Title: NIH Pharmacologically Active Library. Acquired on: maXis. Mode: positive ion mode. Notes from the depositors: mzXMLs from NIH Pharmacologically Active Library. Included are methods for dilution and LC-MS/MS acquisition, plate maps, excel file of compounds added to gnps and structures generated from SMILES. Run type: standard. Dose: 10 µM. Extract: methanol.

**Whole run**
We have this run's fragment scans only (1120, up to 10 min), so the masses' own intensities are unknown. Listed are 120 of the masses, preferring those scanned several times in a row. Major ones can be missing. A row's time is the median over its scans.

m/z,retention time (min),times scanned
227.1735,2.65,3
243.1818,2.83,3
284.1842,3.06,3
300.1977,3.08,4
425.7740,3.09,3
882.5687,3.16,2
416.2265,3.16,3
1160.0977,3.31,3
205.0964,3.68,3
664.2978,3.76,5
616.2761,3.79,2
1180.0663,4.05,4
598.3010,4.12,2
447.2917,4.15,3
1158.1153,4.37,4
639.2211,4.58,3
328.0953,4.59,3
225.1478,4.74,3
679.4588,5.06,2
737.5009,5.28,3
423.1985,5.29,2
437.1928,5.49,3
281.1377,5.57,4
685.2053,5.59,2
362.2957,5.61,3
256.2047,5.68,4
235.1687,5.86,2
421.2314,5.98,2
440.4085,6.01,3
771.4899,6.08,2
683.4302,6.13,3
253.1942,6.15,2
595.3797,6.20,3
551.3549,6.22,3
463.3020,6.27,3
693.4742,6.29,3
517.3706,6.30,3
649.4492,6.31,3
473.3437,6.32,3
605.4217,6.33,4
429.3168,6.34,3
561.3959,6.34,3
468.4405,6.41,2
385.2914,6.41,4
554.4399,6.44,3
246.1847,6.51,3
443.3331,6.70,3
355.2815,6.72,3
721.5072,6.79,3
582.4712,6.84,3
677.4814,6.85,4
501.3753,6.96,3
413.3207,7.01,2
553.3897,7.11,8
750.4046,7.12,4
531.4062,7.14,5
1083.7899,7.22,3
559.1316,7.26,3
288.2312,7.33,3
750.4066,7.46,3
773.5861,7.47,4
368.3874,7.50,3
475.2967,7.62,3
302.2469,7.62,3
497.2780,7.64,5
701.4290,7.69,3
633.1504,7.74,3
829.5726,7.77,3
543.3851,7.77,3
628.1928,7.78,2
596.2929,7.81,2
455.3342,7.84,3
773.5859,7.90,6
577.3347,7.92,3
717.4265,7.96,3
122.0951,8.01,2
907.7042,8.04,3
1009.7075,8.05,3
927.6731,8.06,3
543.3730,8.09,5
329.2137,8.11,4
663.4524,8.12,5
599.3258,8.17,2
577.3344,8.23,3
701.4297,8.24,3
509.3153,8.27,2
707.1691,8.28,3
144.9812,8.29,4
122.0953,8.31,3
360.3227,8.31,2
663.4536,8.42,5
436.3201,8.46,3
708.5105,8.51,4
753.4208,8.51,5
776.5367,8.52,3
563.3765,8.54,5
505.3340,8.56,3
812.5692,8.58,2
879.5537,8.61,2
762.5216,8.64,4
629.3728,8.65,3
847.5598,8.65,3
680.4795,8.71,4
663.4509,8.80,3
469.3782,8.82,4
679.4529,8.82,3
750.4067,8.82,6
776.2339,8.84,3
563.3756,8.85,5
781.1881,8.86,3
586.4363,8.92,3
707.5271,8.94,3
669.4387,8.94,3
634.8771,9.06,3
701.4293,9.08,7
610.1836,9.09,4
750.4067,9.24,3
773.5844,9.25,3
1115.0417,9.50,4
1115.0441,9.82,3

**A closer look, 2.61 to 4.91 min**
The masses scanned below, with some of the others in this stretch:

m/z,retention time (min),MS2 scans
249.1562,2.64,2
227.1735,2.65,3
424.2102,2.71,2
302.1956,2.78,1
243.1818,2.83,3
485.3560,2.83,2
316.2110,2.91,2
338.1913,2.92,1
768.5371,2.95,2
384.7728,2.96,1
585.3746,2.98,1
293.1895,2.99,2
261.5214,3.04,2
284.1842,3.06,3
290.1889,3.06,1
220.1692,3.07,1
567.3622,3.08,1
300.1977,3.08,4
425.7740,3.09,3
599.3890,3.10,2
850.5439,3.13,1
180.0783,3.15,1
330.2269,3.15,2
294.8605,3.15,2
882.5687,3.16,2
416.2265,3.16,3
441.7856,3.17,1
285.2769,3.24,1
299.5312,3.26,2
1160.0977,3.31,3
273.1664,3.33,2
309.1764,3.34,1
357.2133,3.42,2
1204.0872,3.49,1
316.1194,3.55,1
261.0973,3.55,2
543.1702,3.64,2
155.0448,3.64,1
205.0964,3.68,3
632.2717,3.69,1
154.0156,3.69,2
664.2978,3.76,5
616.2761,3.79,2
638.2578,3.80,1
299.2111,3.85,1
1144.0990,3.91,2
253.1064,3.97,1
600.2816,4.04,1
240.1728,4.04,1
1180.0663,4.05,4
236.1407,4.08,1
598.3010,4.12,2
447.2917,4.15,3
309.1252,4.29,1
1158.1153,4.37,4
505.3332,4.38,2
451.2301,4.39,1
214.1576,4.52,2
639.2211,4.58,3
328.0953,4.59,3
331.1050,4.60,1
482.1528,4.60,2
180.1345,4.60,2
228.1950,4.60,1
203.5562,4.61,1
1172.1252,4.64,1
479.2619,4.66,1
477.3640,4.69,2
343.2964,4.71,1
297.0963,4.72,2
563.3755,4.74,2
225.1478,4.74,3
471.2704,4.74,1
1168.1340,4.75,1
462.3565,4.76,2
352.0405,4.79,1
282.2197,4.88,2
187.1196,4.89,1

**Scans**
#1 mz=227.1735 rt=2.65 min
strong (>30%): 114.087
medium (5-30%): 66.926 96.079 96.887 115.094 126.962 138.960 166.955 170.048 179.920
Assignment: Tentative composition C12H23N2O2+. This scan alone may not settle the call. Some main peaks are unassigned, so the spectrum may be mixed.

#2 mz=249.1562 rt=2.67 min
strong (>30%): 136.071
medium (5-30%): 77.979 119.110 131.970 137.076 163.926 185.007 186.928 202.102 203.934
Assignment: The ion is C12H22N2NaO2+. This scan alone may not settle the call. Some main peaks are unassigned, so the spectrum may be mixed.

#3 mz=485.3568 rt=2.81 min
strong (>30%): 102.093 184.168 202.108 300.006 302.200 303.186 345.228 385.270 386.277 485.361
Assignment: Tentative composition C26H49N2O6+. This scan alone may not settle the call. Estimated probability 0.62.
Peaks:
  485.361 C26H49N2O6+ (precursor)
  345.228 C18H33O6+
  202.108 C9H16NO4+
  184.168 C11H22NO+
Chance of each structure for C26H48N2O6 [M+H]+:
  CC1(C)CC(OC(=O)CCC(=O)OC2CC(C)(C)N(CCO)C(C)(C)C2)CC(C)(C)N1CCO 0.38
  none of these 0.62

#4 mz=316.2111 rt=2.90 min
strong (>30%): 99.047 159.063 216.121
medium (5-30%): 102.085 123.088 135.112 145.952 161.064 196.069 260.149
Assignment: Likely formula C16H29NO5 ([M+H]+, ion C16H30NO5+). Some main peaks are unassigned, so the spectrum may be mixed.

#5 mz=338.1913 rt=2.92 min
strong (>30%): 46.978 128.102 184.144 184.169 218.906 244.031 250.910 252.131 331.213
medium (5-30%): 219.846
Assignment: Appears at about the same time as scan 4, and together they fit one molecule, C16H29NO5, as [M+H]+ there and [M+Na]+ here. The ion is then C16H29NNaO5+.

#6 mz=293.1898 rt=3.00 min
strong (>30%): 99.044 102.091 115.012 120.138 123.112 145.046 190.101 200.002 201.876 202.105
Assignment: Tentative composition C16H25N2O3+. This scan alone may not settle the call. Some main peaks are unassigned, so the spectrum may be mixed.

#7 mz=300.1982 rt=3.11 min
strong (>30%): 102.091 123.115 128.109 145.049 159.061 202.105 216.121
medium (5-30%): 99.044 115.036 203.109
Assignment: Reads as magnesium adduct ion (MgC12H31NO4Na+). Estimated probability 0.56.

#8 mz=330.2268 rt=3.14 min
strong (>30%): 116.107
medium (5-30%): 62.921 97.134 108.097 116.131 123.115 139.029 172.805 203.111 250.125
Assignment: The ion is C17H32NO5+. This scan alone may not settle the call. Some main peaks are unassigned, so the spectrum may be mixed.

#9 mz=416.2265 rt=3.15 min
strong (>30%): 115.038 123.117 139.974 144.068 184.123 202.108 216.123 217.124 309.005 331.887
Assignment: The ion is C20H34NO8+. This scan alone may not settle the call. Some main peaks are unassigned, so the spectrum may be mixed.

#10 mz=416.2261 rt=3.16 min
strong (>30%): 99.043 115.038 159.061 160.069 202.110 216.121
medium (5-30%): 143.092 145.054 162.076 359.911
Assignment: The ion is C20H34NO8+. This scan alone may not settle the call. Some main peaks are unassigned, so the spectrum may be mixed.

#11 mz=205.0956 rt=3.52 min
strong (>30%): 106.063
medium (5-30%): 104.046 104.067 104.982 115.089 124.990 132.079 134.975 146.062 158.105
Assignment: The ion is C11H13N2O2+. This scan alone may not settle the call. Some main peaks are unassigned, so the spectrum may be mixed.

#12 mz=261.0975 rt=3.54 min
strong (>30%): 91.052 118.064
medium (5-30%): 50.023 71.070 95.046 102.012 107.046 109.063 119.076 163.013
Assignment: Tentatively Benznidazole, O=C(Cn1ccnc1[N+](=O)[O-])NCc1ccccc1 (C12H12N4O3, [M+H]+). Estimated probability 0.61.
Peaks:
  118.064 C8H8N+
  107.046 C2H7N2O3+
  91.052 C7H7+
Chance of each structure for C12H12N4O3 [M+H]+:
  Benznidazole, O=C(Cn1ccnc1[N+](=O)[O-])NCc1ccccc1 0.61
  none of these 0.39

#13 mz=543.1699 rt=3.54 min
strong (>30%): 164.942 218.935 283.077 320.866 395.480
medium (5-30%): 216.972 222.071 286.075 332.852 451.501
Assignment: Tentative composition C24H24N8NaO6+. Another ion of the same compound would help confirm this. Some main peaks are unassigned, so the spectrum may be mixed.

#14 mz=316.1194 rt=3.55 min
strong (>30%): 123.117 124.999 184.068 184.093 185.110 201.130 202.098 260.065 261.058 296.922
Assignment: Tentative composition C17H19ClN3O+. Some main peaks are unassigned, so the spectrum may be mixed.

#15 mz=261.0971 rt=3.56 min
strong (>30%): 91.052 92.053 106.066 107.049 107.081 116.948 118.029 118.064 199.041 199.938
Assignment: [M+H]+ of C12H12N4O3: Benznidazole, O=C(Cn1ccnc1[N+](=O)[O-])NCc1ccccc1. Estimated probability 1.00.
Peaks:
  118.064 C8H8N+
  118.029 C7H4NO+
  107.049 C7H7O+
  106.066 C7H8N+ from *NCc1ccccc1
  91.052 C7H7+ benzyl/tropylium
Chance of each structure for C12H12N4O3 [M+H]+:
  Benznidazole, O=C(Cn1ccnc1[N+](=O)[O-])NCc1ccccc1 1.00
  none of these 0.00

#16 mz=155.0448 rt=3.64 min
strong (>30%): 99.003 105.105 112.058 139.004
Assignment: Tentative composition C6H7N2O3+. Some main peaks are unassigned, so the spectrum may be mixed.

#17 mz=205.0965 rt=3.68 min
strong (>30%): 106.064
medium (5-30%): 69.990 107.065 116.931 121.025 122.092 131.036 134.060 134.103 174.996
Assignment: Tentative composition C11H13N2O2+.

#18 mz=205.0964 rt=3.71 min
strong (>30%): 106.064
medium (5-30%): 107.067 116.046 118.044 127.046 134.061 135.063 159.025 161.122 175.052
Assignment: Tentatively Ethotoin, CCN1C(=O)NC(c2ccccc2)C1=O (C11H12N2O2, [M+H]+). Estimated probability 0.69.
Peaks:
  175.052 C9H7N2O2+ (C2H6 lost)
  134.061 C8H8NO+ (C3H5NO lost)
  106.064 C7H8N+ (C4H5NO2 lost)
Chance of each structure for C11H12N2O2 [M+H]+:
  Ethotoin, CCN1C(=O)NC(c2ccccc2)C1=O 0.69
  none of these 0.31

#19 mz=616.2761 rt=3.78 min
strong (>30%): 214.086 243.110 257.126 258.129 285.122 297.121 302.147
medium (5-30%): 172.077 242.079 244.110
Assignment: Tentative composition C33H38N5O7+. Estimated probability 0.70.
Peaks:
  285.122 C16H17N2O3+
  214.086 C13H12NO2+
  172.077 C11H10NO+
Chance of each structure for C33H37N5O7 [M+H]+:
  CN1CC(C(=O)NC2(C)OC3(O)C4CCCN4C(=O)C(Cc4ccccc4)N3C2=O)CC2c3cccc(NC=O)c3C(=O)CC21 0.31
  CN1CC(O)(C(=O)NC2(C)OC3(O)C4CCCN4C(=O)C(Cc4ccccc4)N3C2=O)C(O)C2=C3C=CC=C4NC=C(CC21)C43 0.21
  none of these 0.48

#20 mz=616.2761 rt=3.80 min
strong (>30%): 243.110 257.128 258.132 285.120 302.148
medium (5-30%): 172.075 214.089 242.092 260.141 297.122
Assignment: Tentative composition C33H38N5O7+. Estimated probability 0.63.
Peaks:
  297.122 C17H17N2O3+
  257.128 C15H17N2O2+
  242.092 C13H12N3O2+
  172.075 C11H10NO+
Chance of each structure for C33H37N5O7 [M+H]+:
  CN1CC(C(=O)NC2(C)OC3(O)C4CCCN4C(=O)C(Cc4ccccc4)N3C2=O)CC2c3cccc(NC=O)c3C(=O)CC21 0.18
  CN1CC(O)(C(=O)NC2(C)OC3(O)C4CCCN4C(=O)C(Cc4ccccc4)N3C2=O)C(O)C2=C3C=CC=C4NC=C(CC21)C43 0.09
  none of these 0.73

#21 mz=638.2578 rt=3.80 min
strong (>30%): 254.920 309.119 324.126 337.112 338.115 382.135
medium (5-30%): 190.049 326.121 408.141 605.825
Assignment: Tentative composition C33H37N5NaO7+. Another ion of the same compound would help confirm this. Estimated probability 0.69.

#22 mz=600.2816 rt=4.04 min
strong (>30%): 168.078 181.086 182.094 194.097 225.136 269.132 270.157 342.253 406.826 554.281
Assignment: [M+H]+ of C33H37N5O6; a weak lead is CN1CC(C(=O)NC2(C)OC3(O)C4CCC(O)N4C(=O)C(Cc4ccccc4)N3C2=O)CC2c3cccc4[nH]cc(c34)CC21 or something close to it. Estimated probability 0.68.
Peaks:
  554.281 C32H36N5O4+ (CH2O2 lost)
  342.253 C21H32N3O+
  269.132 C21H17+
  194.097 C14H12N+
  182.094 C13H12N+
  181.086 C10H13O3+

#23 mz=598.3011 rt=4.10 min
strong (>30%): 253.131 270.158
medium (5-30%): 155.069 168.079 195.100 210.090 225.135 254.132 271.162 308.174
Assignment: [M+H]+ of C34H39N5O5; probably CCC1(NC(=O)C2CC3c4cccc5[nH]cc(c45)CC3N(C)C2)OC2(O)C3CCCN3C(=O)C(Cc3ccccc3)N2C1=O or a near isomer. Estimated probability 0.75.
Peaks:
  225.135 C10H17N4O2+
  210.090 C14H12NO+
  195.100 C11H15O3+
  168.079 C12H10N+
  155.069 C8H11O3+

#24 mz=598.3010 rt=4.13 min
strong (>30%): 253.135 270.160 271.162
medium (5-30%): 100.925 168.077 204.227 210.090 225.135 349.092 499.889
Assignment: Likely formula C34H39N5O5 ([M+H]+, ion C34H40N5O5+). Estimated probability 0.75.
Peaks:
  270.160 C16H20N3O+
  253.135 C16H17N2O+
  225.135 C10H17N4O2+
  210.090 C14H12NO+
  168.077 C7H10N3O2+
Chance of each structure for C34H39N5O5 [M+H]+:
  CCC1(NC(=O)C2CC3c4cccc5[nH]cc(c45)CC3N(C)C2)OC2(O)C3CCCN3C(=O)C(Cc3ccccc3)N2C1=O 0.47
  none of these 0.53

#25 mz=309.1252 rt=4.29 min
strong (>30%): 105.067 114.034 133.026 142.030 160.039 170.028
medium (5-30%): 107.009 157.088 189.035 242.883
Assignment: [M+H]+ of C18H16N2O3; a weak lead is N#CC(=Cc1ccc(O)c(O)c1)C(=O)NCCc1ccccc1 or something close to it. Some main peaks are unassigned, so the spectrum may be mixed.

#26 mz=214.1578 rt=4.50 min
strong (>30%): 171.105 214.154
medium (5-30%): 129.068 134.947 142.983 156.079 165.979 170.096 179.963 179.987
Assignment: Tentative composition C15H20N+. This scan alone may not settle the call. Estimated probability 0.70.
Peaks:
  170.096 C12H12N+ (C3H8 lost)
  156.079 C11H10N+ (C4H10 lost)
  129.068 C10H9+ (C5H11N lost)
Chance of each structure for C15H19N [M+H]+:
  Herbindole A, Cc1c2c(c3[nH]ccc3c1C)C(C)CC2C 0.07
  4-ethyl-6,8-dimethyl-1,6,7,8-tetrahydrocyclopenta[g]indole, CCc1cc2c(c3[nH]ccc13)C(C)CC2C 0.06
  CC=Cc1c(CC)c2n3c1C=CC3CCC2 (in silico) 0.03
  none of these 0.84

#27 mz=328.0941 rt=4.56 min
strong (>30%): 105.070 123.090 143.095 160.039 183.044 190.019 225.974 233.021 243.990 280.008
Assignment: Tentative composition C19H15NNaO3+. Another ion of the same compound would help confirm this. Some main peaks are unassigned, so the spectrum may be mixed.

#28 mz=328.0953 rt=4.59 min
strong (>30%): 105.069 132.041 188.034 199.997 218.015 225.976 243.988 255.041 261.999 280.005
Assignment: Tentative composition C19H15NNaO3+. Another ion of the same compound would help confirm this. Some main peaks are unassigned, so the spectrum may be mixed.

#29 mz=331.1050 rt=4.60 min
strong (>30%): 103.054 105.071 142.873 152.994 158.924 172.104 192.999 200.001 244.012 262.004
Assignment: Tentative composition C18H16N2NaO3+. Another ion of the same compound would help confirm this. Some main peaks are unassigned, so the spectrum may be mixed.

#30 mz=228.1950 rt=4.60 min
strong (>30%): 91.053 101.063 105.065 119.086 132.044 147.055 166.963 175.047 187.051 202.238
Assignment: Tentative composition C13H26NO2+. This scan alone may not settle the call. Some main peaks are unassigned, so the spectrum may be mixed.

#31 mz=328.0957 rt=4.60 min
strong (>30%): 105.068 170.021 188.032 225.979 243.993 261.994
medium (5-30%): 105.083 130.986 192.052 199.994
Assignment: Tentative composition C19H15NNaO3+. Another ion of the same compound would help confirm this. Some main peaks are unassigned, so the spectrum may be mixed.

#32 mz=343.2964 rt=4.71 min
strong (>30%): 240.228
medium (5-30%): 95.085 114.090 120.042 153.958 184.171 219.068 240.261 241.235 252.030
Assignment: Tentative composition C19H39N2O3+. Some main peaks are unassigned, so the spectrum may be mixed.

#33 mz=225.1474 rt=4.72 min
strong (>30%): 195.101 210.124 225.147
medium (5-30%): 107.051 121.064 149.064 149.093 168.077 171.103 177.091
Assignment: Tentative composition C13H21O3+. This scan alone may not settle the call. Estimated probability 0.81.
Peaks:
  225.147 C13H21O3+ (precursor)
  195.101 C11H15O3+ (C2H6 lost)
  177.091 C11H13O2+
  171.103 C9H15O3+ (C4H6 lost)
  121.064 C8H9O+

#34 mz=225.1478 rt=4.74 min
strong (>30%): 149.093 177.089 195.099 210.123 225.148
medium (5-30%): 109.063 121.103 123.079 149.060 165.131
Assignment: Tentative composition C13H21O3+. This scan alone may not settle the call.

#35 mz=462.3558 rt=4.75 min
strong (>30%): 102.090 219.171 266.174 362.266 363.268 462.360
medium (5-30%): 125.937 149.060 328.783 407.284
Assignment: Tentative composition C28H48NO4+. This scan alone may not settle the call. Some main peaks are unassigned, so the spectrum may be mixed.

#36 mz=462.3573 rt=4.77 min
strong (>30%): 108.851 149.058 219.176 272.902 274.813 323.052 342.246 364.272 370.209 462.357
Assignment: Tentative composition C28H48NO4+. This scan alone may not settle the call. Some main peaks are unassigned, so the spectrum may be mixed.

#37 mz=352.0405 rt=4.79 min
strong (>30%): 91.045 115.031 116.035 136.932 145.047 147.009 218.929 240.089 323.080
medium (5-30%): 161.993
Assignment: Meloxicam, Cc1cnc(NC(=O)C2=C(O)c3ccccc3S(=O)(=O)N2C)s1 or a close isomer (C14H13N3O4S2, [M+H]+).

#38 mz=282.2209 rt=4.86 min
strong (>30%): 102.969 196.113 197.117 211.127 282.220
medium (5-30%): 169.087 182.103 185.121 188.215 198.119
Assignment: Tentative composition C20H28N+. This scan alone may not settle the call. Some main peaks are unassigned, so the spectrum may be mixed.

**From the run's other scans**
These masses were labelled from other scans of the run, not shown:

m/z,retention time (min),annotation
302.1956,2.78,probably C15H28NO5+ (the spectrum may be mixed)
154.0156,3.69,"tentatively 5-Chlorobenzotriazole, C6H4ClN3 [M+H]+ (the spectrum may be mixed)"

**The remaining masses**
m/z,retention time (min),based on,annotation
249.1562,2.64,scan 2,probably C12H22N2NaO2+ (the spectrum may be mixed)
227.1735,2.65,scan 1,tentatively C12H23N2O2+ (the spectrum may be mixed)
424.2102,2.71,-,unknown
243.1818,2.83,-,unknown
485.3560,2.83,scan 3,tentatively C26H49N2O6+
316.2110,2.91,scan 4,probably C16H29NO5 [M+H]+ (the spectrum may be mixed)
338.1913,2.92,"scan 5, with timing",probably [M+Na]+ of the molecule that gives 316.2110 (C16H29NO5)
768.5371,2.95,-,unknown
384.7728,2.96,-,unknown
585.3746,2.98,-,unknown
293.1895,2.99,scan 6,tentatively C16H25N2O3+ (the spectrum may be mixed)
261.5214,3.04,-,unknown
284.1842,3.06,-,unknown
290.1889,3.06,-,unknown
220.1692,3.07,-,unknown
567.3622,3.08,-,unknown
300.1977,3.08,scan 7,probably a magnesium adduct ion
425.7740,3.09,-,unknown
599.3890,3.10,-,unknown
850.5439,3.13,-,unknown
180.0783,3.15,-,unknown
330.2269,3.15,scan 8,probably C17H32NO5+ (the spectrum may be mixed)
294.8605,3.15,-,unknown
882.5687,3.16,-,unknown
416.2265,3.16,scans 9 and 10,probably C20H34NO8+ (the spectrum may be mixed)
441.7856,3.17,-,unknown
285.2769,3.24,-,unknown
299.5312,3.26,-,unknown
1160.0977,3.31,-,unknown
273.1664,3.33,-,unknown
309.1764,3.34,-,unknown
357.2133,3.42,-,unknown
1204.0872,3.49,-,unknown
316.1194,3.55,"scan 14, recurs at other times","tentatively C17H19ClN3O+ (the spectrum may be mixed) (perhaps background, or a peak's tail)"
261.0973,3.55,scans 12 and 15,"Benznidazole, C12H12N4O3 [M+H]+"
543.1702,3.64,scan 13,tentatively C24H24N8NaO6+ (the spectrum may be mixed)
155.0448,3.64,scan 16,tentatively C6H7N2O3+ (the spectrum may be mixed)
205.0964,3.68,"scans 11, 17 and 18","tentatively Ethotoin, C11H12N2O2 [M+H]+"
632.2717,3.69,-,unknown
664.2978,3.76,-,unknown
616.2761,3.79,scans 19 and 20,tentatively C33H38N5O7+
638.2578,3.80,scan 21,tentatively C33H37N5NaO7+
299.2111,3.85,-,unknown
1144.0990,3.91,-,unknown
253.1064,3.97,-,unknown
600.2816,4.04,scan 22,"tentatively CN1CC(C(=O)NC2(C)OC3(O)C4CCC(O)N4C(=O)C(Cc4ccccc4)N3C2=O)CC2c3cccc4[nH]cc(c34)CC21 or an isomer, C33H37N5O6 [M+H]+"
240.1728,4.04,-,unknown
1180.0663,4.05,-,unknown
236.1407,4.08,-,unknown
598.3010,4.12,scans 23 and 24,"likely CCC1(NC(=O)C2CC3c4cccc5[nH]cc(c45)CC3N(C)C2)OC2(O)C3CCCN3C(=O)C(Cc3ccccc3)N2C1=O or an isomer, C34H39N5O5 [M+H]+"
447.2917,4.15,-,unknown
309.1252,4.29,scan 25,"tentatively N#CC(=Cc1ccc(O)c(O)c1)C(=O)NCCc1ccccc1 or an isomer, C18H16N2O3 [M+H]+ (the spectrum may be mixed)"
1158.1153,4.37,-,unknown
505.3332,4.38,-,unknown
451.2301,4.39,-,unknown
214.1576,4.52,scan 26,tentatively C15H20N+
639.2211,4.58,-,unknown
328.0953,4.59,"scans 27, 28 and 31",tentatively C19H15NNaO3+ (the spectrum may be mixed)
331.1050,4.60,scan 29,tentatively C18H16N2NaO3+ (the spectrum may be mixed)
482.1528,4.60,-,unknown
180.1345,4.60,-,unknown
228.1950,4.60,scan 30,tentatively C13H26NO2+ (the spectrum may be mixed)
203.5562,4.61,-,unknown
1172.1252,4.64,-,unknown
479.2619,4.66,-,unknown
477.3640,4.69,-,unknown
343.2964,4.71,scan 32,tentatively C19H39N2O3+ (the spectrum may be mixed)
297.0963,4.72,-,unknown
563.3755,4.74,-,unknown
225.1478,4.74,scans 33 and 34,tentatively C13H21O3+
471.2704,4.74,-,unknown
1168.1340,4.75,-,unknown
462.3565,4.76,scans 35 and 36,tentatively C28H48NO4+ (the spectrum may be mixed)
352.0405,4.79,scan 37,"likely Meloxicam or an isomer, C14H13N3O4S2 [M+H]+"
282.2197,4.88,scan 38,tentatively C20H28N+ (the spectrum may be mixed)
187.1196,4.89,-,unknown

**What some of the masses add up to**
- At 2.91 min, 2 masses probably come from one molecule, C16H29NO5: 316.2110 [M+H]+ and 338.1913 [M+Na]+.